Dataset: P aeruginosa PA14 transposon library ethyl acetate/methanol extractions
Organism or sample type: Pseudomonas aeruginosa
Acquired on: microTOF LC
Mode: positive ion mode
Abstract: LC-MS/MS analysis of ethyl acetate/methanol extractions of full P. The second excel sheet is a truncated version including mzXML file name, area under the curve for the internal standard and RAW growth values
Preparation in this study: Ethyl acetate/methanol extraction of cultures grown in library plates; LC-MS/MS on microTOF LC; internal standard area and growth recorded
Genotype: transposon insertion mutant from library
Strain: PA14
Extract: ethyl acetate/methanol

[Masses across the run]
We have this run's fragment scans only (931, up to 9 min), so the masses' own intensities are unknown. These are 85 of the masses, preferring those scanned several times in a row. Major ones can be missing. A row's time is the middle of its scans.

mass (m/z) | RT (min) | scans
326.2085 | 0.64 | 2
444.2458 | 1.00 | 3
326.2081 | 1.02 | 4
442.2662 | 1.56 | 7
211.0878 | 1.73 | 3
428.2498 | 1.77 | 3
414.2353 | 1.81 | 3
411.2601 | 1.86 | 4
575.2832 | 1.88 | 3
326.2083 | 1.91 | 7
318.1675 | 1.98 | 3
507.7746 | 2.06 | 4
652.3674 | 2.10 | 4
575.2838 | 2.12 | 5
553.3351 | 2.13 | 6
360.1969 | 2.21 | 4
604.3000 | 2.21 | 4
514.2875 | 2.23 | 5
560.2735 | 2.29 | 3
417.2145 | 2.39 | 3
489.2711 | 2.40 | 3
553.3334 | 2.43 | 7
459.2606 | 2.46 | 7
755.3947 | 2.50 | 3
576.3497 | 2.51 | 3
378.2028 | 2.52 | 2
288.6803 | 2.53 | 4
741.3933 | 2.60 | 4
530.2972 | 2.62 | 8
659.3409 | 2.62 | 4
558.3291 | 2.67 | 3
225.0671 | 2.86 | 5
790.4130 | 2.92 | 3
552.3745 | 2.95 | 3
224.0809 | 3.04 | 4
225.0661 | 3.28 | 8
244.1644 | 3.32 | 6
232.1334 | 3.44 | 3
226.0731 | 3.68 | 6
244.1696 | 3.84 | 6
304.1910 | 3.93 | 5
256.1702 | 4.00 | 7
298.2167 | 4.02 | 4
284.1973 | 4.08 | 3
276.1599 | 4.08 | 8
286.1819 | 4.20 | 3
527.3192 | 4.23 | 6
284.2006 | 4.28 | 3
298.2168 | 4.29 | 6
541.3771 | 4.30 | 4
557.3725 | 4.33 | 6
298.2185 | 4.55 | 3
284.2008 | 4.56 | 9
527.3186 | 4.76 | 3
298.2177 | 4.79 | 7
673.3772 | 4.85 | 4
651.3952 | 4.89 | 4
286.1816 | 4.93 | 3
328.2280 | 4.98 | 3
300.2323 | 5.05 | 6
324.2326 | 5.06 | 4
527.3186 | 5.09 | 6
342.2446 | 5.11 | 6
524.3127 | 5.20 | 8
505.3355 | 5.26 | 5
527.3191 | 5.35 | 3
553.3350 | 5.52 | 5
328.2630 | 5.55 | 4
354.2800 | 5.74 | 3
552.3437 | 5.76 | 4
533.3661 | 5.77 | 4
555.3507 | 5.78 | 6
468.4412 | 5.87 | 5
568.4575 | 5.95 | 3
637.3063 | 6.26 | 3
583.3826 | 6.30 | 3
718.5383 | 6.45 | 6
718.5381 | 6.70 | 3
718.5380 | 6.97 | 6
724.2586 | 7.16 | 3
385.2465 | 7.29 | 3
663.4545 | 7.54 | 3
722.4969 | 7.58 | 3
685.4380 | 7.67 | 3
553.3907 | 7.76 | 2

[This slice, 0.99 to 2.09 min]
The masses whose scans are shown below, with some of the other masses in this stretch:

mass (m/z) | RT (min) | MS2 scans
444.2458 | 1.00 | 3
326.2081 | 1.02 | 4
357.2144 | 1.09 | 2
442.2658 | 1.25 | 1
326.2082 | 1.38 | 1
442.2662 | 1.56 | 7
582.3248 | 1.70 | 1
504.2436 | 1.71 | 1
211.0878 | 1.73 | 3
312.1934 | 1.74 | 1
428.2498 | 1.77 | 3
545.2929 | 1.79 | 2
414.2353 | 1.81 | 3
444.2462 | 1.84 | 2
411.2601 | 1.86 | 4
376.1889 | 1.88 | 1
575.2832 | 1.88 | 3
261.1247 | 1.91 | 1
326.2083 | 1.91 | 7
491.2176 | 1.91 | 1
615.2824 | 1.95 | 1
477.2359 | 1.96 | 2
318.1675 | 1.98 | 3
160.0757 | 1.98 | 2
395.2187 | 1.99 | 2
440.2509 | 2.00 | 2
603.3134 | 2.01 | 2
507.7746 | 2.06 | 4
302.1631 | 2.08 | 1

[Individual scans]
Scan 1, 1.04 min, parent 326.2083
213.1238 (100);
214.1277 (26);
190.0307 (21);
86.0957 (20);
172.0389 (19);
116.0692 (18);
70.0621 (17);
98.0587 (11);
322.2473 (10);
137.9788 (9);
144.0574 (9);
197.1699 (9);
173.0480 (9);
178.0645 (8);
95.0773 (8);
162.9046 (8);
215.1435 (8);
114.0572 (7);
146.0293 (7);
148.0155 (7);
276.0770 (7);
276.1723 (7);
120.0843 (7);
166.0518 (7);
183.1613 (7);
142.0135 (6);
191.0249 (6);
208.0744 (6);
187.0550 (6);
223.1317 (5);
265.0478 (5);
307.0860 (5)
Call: Ion formula probably C16H28N3O4+.
Fragment ions: 86.0957 = C5H12N+; 98.0587 = C5H8NO+; 116.0692 = C5H10NO2+; 142.0135 = C5H4NO4+; 172.0389 = C10H6NO2+; 178.0645 = C13H8N+; 213.1238 = C10H17N2O3+; 215.1435 = C15H19O+; 223.1317 = C13H19O3+; 276.1723 = C15H22N3O2+
Possible structures for C16H27N3O4 [M+H]+ (probability): 38% Ile-Pro-Pro, CCC(C)C(N)C(=O)N1CCCC1C(=O)N1CCCC1C(=O)O; 12% Leu-Pro-Pro, CC(C)CC(N)C(=O)N1CCCC1C(=O)N1CCCC1C(=O)O; 50% not listed

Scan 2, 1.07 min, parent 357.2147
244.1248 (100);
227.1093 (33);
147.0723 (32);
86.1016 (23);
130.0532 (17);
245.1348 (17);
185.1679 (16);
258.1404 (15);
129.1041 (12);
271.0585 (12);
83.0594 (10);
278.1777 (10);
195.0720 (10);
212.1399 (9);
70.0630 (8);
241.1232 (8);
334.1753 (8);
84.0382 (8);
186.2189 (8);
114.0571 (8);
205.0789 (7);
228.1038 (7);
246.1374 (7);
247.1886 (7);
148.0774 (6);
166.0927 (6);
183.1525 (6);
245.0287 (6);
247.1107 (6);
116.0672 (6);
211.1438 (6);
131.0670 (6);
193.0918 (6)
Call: Ion formula C16H29N4O5+; adduct and structure open. This scan alone may not settle the call. Some main peaks are unassigned, so the spectrum may be mixed.

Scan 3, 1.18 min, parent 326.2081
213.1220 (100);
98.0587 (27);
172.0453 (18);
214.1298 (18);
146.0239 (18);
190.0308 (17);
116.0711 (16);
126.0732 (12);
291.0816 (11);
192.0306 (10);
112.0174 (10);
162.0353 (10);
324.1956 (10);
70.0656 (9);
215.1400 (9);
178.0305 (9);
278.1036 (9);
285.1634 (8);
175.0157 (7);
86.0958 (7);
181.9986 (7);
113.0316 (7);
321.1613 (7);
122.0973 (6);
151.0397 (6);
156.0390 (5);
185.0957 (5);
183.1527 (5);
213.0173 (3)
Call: Likely formula C16H27N3O4 ([M+H]+, ion C16H28N3O4+).
Fragment ions: 70.0656 = C4H8N+; 86.0958 = C5H12N+; 98.0587 = C5H8NO+; 116.0711 = C5H10NO2+; 122.0973 = C8H12N+; 151.0397 = C8H7O3+; 156.0390 = C5H6N3O3+; 185.0957 = C13H13O+; 213.1220 = C10H17N2O3+; 215.1400 = C10H19N2O3+
Possible structures for C16H27N3O4 [M+H]+ (probability): 38% Ile-Pro-Pro, CCC(C)C(N)C(=O)N1CCCC1C(=O)N1CCCC1C(=O)O; 32% Leu-Pro-Pro, CC(C)CC(N)C(=O)N1CCCC1C(=O)N1CCCC1C(=O)O; 30% not listed

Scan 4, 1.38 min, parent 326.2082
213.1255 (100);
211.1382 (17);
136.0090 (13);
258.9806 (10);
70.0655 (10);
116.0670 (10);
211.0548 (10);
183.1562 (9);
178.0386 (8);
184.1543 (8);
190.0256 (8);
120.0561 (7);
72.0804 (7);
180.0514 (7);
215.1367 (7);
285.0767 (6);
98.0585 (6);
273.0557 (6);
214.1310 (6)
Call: Likely formula C16H27N3O4 ([M+H]+, ion C16H28N3O4+).
Fragment ions: 70.0655 = C4H8N+; 72.0804 = C4H10N+; 98.0585 = C5H8NO+; 120.0561 = C6H6N3+; 215.1367 = C10H19N2O3+
Possible structures for C16H27N3O4 [M+H]+ (probability): 34% Ile-Pro-Pro, CCC(C)C(N)C(=O)N1CCCC1C(=O)N1CCCC1C(=O)O; 33% Leu-Pro-Pro, CC(C)CC(N)C(=O)N1CCCC1C(=O)N1CCCC1C(=O)O; 33% not listed

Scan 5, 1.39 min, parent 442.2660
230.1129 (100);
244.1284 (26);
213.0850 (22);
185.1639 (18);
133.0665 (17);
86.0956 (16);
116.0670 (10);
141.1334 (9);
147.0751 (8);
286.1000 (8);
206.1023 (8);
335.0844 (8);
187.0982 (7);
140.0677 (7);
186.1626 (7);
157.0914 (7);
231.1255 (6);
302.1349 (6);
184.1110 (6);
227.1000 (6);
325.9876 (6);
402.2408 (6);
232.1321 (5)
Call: Ion formula probably C20H36N5O6+. This scan alone may not settle the call.
Fragment ions: 86.0956 = C5H12N+; 133.0665 = C9H9O+; 184.1110 = C13H14N+; 185.1639 = C10H21N2O+; 230.1129 = C9H16N3O4+; 231.1255 = C12H15N4O+; 232.1321 = C14H18NO2+; 244.1284 = C10H18N3O4+; 286.1000 = C11H16N3O6+; 302.1349 = C12H20N3O6+

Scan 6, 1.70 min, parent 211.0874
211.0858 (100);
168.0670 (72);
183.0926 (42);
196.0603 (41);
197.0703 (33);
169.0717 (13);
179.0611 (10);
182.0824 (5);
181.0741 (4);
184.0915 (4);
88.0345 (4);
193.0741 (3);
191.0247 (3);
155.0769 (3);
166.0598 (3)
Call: [M+H]+ of C13H10N2O, probably Pyocyanin, C[n+]1c2ccccc2nc2c([O-])cccc21. Class: Diazanaphthalenes.
Fragment ions: 179.0611 = C12H7N2+ (CH4O lost); 181.0741 = C12H9N2+ (CH2O lost); 183.0926 = C12H11N2+ (CO lost); 193.0741 = C13H9N2+ (H2O lost); 197.0703 = C12H9N2O+ (CH2 lost); 211.0858 = C13H11N2O+ precursor
Possible structures for C13H10N2O [M+H]+ (probability): 90% Pyocyanin, C[n+]1c2ccccc2nc2c([O-])cccc21; 10% not listed

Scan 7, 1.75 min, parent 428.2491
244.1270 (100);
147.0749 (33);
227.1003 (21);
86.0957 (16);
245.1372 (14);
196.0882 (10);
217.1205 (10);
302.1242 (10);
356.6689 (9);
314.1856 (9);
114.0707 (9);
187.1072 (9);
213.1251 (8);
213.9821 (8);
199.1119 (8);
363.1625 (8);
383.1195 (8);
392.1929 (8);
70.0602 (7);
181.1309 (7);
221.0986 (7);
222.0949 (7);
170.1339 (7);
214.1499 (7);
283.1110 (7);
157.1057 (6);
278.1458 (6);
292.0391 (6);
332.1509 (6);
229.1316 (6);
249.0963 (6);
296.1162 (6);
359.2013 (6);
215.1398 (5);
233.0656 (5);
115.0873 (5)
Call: Likely formula C19H33N5O6 ([M+H]+, ion C19H34N5O6+). This scan alone may not settle the call.
Fragment ions: 86.0957 = C5H12N+; 115.0873 = C5H11N2O+; 181.1309 = C5H17N4O3+; 187.1072 = C8H15N2O3+; 199.1119 = C14H15O+; 215.1398 = C10H19N2O3+; 221.0986 = C16H13O+; 233.0656 = C10H9N4O3+; 245.1372 = C12H21O5+; 278.1458 = C9H20N5O5+; 296.1162 = C14H18NO6+
Possible structures for C19H33N5O6 [M+H]+ (probability): 9% CCC(C)C(NC(=O)C(C)N)C(=O)N1CCCC1C(=O)NC(CCC(N)=O)C(=O)O (in silico); 6% CC(C)CC(NC(=O)C(C)N)C(=O)N1CCCC1C(=O)NC(CCC(N)=O)C(=O)O (in silico); 85% not listed

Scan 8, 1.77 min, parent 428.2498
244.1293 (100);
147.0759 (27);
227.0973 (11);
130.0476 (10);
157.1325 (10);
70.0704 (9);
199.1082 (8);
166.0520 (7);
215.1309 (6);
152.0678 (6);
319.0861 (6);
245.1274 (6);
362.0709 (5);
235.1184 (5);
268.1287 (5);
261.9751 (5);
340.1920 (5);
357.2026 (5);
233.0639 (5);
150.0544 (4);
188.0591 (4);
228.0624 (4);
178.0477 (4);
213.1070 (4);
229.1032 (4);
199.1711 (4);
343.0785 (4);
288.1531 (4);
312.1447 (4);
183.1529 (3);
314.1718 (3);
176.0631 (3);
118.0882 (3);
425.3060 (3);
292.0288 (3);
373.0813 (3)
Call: Likely formula C19H33N5O6 ([M+H]+, ion C19H34N5O6+). This scan alone may not settle the call.
Fragment ions: 147.0759 = C5H11N2O3+; 150.0544 = C8H8NO2+; 157.1325 = C8H17N2O+; 199.1082 = C9H15N2O3+; 213.1070 = C6H17N2O6+; 227.0973 = C5H15N4O6+; 228.0624 = C8H10N3O5+; 244.1293 = C10H18N3O4+; 268.1287 = C12H18N3O4+; 357.2026 = C17H29N2O6+ (C2H5N3 lost)
Possible structures for C19H33N5O6 [M+H]+ (probability): 9% CCC(C)C(NC(=O)C(C)N)C(=O)N1CCCC1C(=O)NC(CCC(N)=O)C(=O)O (in silico); 6% CC(C)CC(NC(=O)C(C)N)C(=O)N1CCCC1C(=O)NC(CCC(N)=O)C(=O)O (in silico); 85% not listed

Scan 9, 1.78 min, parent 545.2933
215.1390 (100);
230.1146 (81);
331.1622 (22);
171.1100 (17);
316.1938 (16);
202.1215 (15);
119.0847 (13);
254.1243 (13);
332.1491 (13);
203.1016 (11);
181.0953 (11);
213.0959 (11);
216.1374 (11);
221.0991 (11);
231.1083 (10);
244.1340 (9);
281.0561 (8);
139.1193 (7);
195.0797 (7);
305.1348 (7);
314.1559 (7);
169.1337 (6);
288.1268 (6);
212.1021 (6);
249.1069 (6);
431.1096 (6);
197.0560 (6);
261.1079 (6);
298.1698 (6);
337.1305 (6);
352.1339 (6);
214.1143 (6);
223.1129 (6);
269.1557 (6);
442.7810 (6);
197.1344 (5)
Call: Likely formula C23H40N6O9 ([M+H]+, ion C23H41N6O9+). Class: Carboxylic acids and derivatives. This scan alone may not settle the call.
Fragment ions: 119.0847 = C9H11+; 169.1337 = C9H17N2O+; 195.0797 = C14H11O+; 202.1215 = C13H16NO+; 212.1021 = C9H14N3O3+; 215.1390 = C10H19N2O3+; 216.1374 = C14H18NO+; 230.1146 = C9H16N3O4+; 231.1083 = C8H15N4O4+; 244.1340 = C15H18NO2+; 298.1698 = C9H24N5O6+; 314.1559 = C10H24N3O8+; 331.1622 = C13H23N4O6+; 352.1339 = C12H22N3O9+
Possible structures for C23H40N6O9 [M+H]+ (probability): 19% CC(C)C(NC(=O)C1CCCN1C(=O)C(NC(=O)C(CCC(N)=O)NC(=O)C(N)C(C)O)C(C)O)C(=O)O (in silico); 81% not listed

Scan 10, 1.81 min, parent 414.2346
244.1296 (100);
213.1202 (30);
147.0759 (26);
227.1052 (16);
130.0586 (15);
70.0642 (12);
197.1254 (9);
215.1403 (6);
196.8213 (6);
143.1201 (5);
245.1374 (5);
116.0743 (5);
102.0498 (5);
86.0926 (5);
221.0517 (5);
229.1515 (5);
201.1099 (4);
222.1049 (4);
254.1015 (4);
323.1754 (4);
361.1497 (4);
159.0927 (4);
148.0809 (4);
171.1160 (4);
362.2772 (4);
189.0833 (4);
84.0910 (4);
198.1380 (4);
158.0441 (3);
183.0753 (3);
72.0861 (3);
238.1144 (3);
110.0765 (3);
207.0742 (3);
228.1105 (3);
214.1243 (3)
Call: Likely formula C18H31N5O6 ([M+H]+, ion C18H32N5O6+). Class: Polypeptides.
Fragment ions: 70.0642 = C4H8N+; 147.0759 = C5H11N2O3+; 197.1254 = C5H17N4O4+; 213.1202 = C5H17N4O5+; 215.1403 = C10H19N2O3+; 221.0517 = C5H9N4O6+; 244.1296 = C10H18N3O4+; 245.1374 = C12H21O5+; 254.1015 = C12H16NO5+
Possible structures for C18H31N5O6 [M+H]+ (probability): 11% CCC(C)C(NC(=O)CN)C(=O)N1CCCC1C(=O)NC(CCC(N)=O)C(=O)O (in silico); 10% CC(C)CC(NC(=O)CN)C(=O)N1CCCC1C(=O)NC(CCC(N)=O)C(=O)O (in silico); 79% not listed

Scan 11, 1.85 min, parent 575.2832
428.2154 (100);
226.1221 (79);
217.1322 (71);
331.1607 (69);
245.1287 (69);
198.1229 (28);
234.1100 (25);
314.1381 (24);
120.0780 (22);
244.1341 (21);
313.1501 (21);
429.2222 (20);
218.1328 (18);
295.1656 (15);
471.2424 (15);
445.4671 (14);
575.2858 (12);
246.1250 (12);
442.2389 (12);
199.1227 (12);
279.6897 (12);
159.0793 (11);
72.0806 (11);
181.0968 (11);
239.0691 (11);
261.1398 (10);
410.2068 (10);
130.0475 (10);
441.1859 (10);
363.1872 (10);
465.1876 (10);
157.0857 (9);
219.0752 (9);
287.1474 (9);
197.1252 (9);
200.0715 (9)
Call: [M+H]+ of C27H38N6O8; probably NC(=O)CCC(NC(=O)C1CCCN1C(=O)C1CCCN1C(=O)C(N)Cc1ccccc1)C(=O)NC(CO)C(=O)O or a near isomer. Class: Polypeptides.
Fragment ions: 72.0806 = C4H10N+; 157.0857 = C8H13O3+; 159.0793 = C11H11O+; 181.0968 = C9H13N2O2+; 197.1252 = C5H17N4O4+; 198.1229 = C9H16N3O2+; 199.1227 = C13H15N2+; 200.0715 = C12H10NO2+; 217.1322 = C13H17N2O+; 219.0752 = C11H11N2O3+; 226.1221 = C15H16NO+; 244.1341 = C15H18NO2+; 245.1287 = C14H17N2O2+; 261.1398 = C18H17N2+; 442.2389 = C22H36NO8+; 471.2424 = C21H35N4O8+; 575.2858 = C27H39N6O8+ precursor

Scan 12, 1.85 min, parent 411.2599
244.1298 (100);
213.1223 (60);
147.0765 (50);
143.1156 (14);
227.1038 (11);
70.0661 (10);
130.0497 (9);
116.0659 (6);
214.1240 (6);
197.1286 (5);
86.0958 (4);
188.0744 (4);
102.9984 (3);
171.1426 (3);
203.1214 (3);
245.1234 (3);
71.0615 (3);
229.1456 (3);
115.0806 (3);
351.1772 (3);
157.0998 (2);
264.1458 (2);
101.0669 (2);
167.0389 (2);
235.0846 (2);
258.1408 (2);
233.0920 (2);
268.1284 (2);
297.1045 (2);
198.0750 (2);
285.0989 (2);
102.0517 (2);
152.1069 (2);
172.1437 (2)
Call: [M+H]+ of C20H34N4O5; probably CC(C)C(N)C(=O)NC(C(=O)N1CCCC1C(=O)N1CCCC1C(=O)O)C(C)C or a near isomer. Class: Polypeptides.
Fragment ions: 70.0661 = C4H8N+; 86.0958 = C5H12N+; 130.0497 = C5H8NO3+; 147.0765 = C5H11N2O3+; 197.1286 = C10H17N2O2+; 213.1223 = C10H17N2O3+; 227.1038 = C10H15N2O4+; 244.1298 = C10H18N3O4+

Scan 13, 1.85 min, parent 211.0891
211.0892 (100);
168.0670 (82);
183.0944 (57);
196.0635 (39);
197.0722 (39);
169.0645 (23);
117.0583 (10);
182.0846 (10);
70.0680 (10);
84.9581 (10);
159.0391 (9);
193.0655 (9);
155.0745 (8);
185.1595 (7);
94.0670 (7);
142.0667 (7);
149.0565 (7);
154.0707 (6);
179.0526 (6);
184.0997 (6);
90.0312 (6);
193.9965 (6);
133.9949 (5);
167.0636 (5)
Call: [M+H]+ of C13H10N2O, probably Pyocyanin, C[n+]1c2ccccc2nc2c([O-])cccc21.
Fragment ions: 142.0667 = C10H8N+ (C3H3NO lost); 169.0645 = C12H9O+ (CH2N2 lost); 197.0722 = C12H9N2O+ (CH2 lost)
Possible structures (probability): 72% Pyocyanin, C[n+]1c2ccccc2nc2c([O-])cccc21 as [M+H]+; 9% C[n+]1c2ccccc2nc2cc(O)ccc21 as [M]+; 19% not listed

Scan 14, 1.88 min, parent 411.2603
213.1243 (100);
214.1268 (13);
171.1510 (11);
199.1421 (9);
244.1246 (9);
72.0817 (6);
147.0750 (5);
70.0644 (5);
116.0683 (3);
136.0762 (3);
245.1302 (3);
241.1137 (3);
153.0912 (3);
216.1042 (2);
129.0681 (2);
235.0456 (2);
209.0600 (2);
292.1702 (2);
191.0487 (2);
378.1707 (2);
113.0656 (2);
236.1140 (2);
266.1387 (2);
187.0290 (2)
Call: [M+H]+ of C20H34N4O5; a weak lead is CC(C)C(N)C(=O)NC(C(=O)N1CCCC1C(=O)N1CCCC1C(=O)O)C(C)C or something close to it. Class: Polypeptides. This scan alone may not settle the call.
Fragment ions: 70.0644 = C4H8N+; 72.0817 = C4H10N+; 147.0750 = C5H11N2O3+; 171.1510 = C9H19N2O+; 199.1421 = C10H19N2O2+; 213.1243 = C10H17N2O3+

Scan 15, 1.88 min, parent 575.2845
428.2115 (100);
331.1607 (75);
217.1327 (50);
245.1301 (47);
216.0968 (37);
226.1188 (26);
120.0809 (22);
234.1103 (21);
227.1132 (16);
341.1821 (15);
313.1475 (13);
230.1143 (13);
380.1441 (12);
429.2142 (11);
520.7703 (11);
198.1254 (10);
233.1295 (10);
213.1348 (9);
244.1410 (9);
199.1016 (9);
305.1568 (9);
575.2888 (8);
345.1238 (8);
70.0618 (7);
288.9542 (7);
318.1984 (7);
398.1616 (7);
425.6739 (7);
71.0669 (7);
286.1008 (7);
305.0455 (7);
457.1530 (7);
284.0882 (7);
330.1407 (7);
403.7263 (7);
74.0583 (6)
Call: [M+H]+ of C27H38N6O8; probably NC(=O)CCC(NC(=O)C1CCCN1C(=O)C1CCCN1C(=O)C(N)Cc1ccccc1)C(=O)NC(CO)C(=O)O or a near isomer. Class: Polypeptides. This scan alone may not settle the call.
Fragment ions: 120.0809 = C8H10N+; 199.1016 = C4H15N4O5+; 213.1348 = C9H17N4O2+; 216.0968 = C8H14N3O4+; 217.1327 = C13H17N2O+; 226.1188 = C10H16N3O3+; 230.1143 = C9H16N3O4+; 233.1295 = C13H17N2O2+; 244.1410 = C9H18N5O3+; 284.0882 = C11H14N3O6+; 318.1984 = C21H24N3+; 330.1407 = C12H20N5O6+; 380.1441 = C17H22N3O7+; 398.1616 = C22H24NO6+; 575.2888 = C27H39N6O8+ precursor

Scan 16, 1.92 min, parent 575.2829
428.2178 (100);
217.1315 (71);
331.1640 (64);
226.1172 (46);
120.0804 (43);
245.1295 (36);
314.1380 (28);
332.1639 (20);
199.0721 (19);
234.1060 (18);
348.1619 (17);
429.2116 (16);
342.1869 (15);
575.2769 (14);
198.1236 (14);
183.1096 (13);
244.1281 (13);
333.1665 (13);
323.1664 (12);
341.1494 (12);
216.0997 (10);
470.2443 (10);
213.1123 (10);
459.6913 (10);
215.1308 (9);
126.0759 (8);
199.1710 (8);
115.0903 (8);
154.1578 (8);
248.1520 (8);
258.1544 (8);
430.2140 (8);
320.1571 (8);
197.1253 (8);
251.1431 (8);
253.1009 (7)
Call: [M+H]+ of C27H38N6O8; probably NC(=O)CCC(NC(=O)C1CCCN1C(=O)C1CCCN1C(=O)C(N)Cc1ccccc1)C(=O)NC(CO)C(=O)O or a near isomer. Class: Polypeptides.
Fragment ions: 120.0804 = C8H10N+; 154.1578 = C10H20N+; 183.1096 = C4H15N4O4+; 197.1253 = C5H17N4O4+; 198.1236 = C9H16N3O2+; 199.1710 = C12H23O2+; 234.1060 = C8H16N3O5+; 244.1281 = C10H18N3O4+; 251.1431 = C18H19O+; 258.1544 = C10H20N5O3+; 575.2769 = C27H39N6O8+ precursor

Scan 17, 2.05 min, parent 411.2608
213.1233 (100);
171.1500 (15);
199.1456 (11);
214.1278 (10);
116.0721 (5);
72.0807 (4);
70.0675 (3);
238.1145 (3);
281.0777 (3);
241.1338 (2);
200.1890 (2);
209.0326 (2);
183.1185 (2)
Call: [M+H]+ of C20H34N4O5; a weak lead is CC(C)C(N)C(=O)NC(C(=O)N1CCCC1C(=O)N1CCCC1C(=O)O)C(C)C or something close to it. This scan alone may not settle the call.
Fragment ions: 116.0721 = C5H10NO2+; 171.1500 = C9H19N2O+; 199.1456 = C10H19N2O2+; 213.1233 = C10H17N2O3+

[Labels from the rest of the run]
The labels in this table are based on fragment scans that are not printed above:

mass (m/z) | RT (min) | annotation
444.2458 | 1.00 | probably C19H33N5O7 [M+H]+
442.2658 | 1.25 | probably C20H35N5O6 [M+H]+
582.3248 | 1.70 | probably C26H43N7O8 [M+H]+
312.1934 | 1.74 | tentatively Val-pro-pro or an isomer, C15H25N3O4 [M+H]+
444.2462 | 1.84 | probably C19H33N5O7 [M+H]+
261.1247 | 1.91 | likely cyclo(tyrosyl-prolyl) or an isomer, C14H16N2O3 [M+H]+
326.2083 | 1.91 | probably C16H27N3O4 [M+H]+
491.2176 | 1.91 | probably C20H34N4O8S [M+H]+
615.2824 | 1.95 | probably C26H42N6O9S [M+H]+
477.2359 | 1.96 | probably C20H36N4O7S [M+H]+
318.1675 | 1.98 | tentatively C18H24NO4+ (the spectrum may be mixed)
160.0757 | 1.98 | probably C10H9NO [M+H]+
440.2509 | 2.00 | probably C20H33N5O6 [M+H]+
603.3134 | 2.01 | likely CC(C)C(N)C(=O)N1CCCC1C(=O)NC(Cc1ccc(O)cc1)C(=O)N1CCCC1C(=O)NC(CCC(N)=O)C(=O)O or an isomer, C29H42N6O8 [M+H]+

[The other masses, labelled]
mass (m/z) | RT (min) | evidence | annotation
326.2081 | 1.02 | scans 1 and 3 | probably C16H27N3O4 [M+H]+
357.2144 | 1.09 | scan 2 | probably C16H29N4O5+ (the spectrum may be mixed)
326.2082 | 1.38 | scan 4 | probably C16H27N3O4 [M+H]+
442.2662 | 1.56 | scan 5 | tentatively C20H36N5O6+
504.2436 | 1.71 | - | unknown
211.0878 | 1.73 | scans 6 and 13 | likely Pyocyanin, C13H10N2O [M+H]+
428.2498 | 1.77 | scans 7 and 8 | probably C19H33N5O6 [M+H]+
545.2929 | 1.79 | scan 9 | probably C23H40N6O9 [M+H]+
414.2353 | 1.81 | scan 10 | probably C18H31N5O6 [M+H]+
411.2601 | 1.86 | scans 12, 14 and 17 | likely CC(C)C(N)C(=O)NC(C(=O)N1CCCC1C(=O)N1CCCC1C(=O)O)C(C)C or an isomer, C20H34N4O5 [M+H]+
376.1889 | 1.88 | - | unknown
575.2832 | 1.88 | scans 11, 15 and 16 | likely NC(=O)CCC(NC(=O)C1CCCN1C(=O)C1CCCN1C(=O)C(N)Cc1ccccc1)C(=O)NC(CO)C(=O)O or an isomer, C27H38N6O8 [M+H]+
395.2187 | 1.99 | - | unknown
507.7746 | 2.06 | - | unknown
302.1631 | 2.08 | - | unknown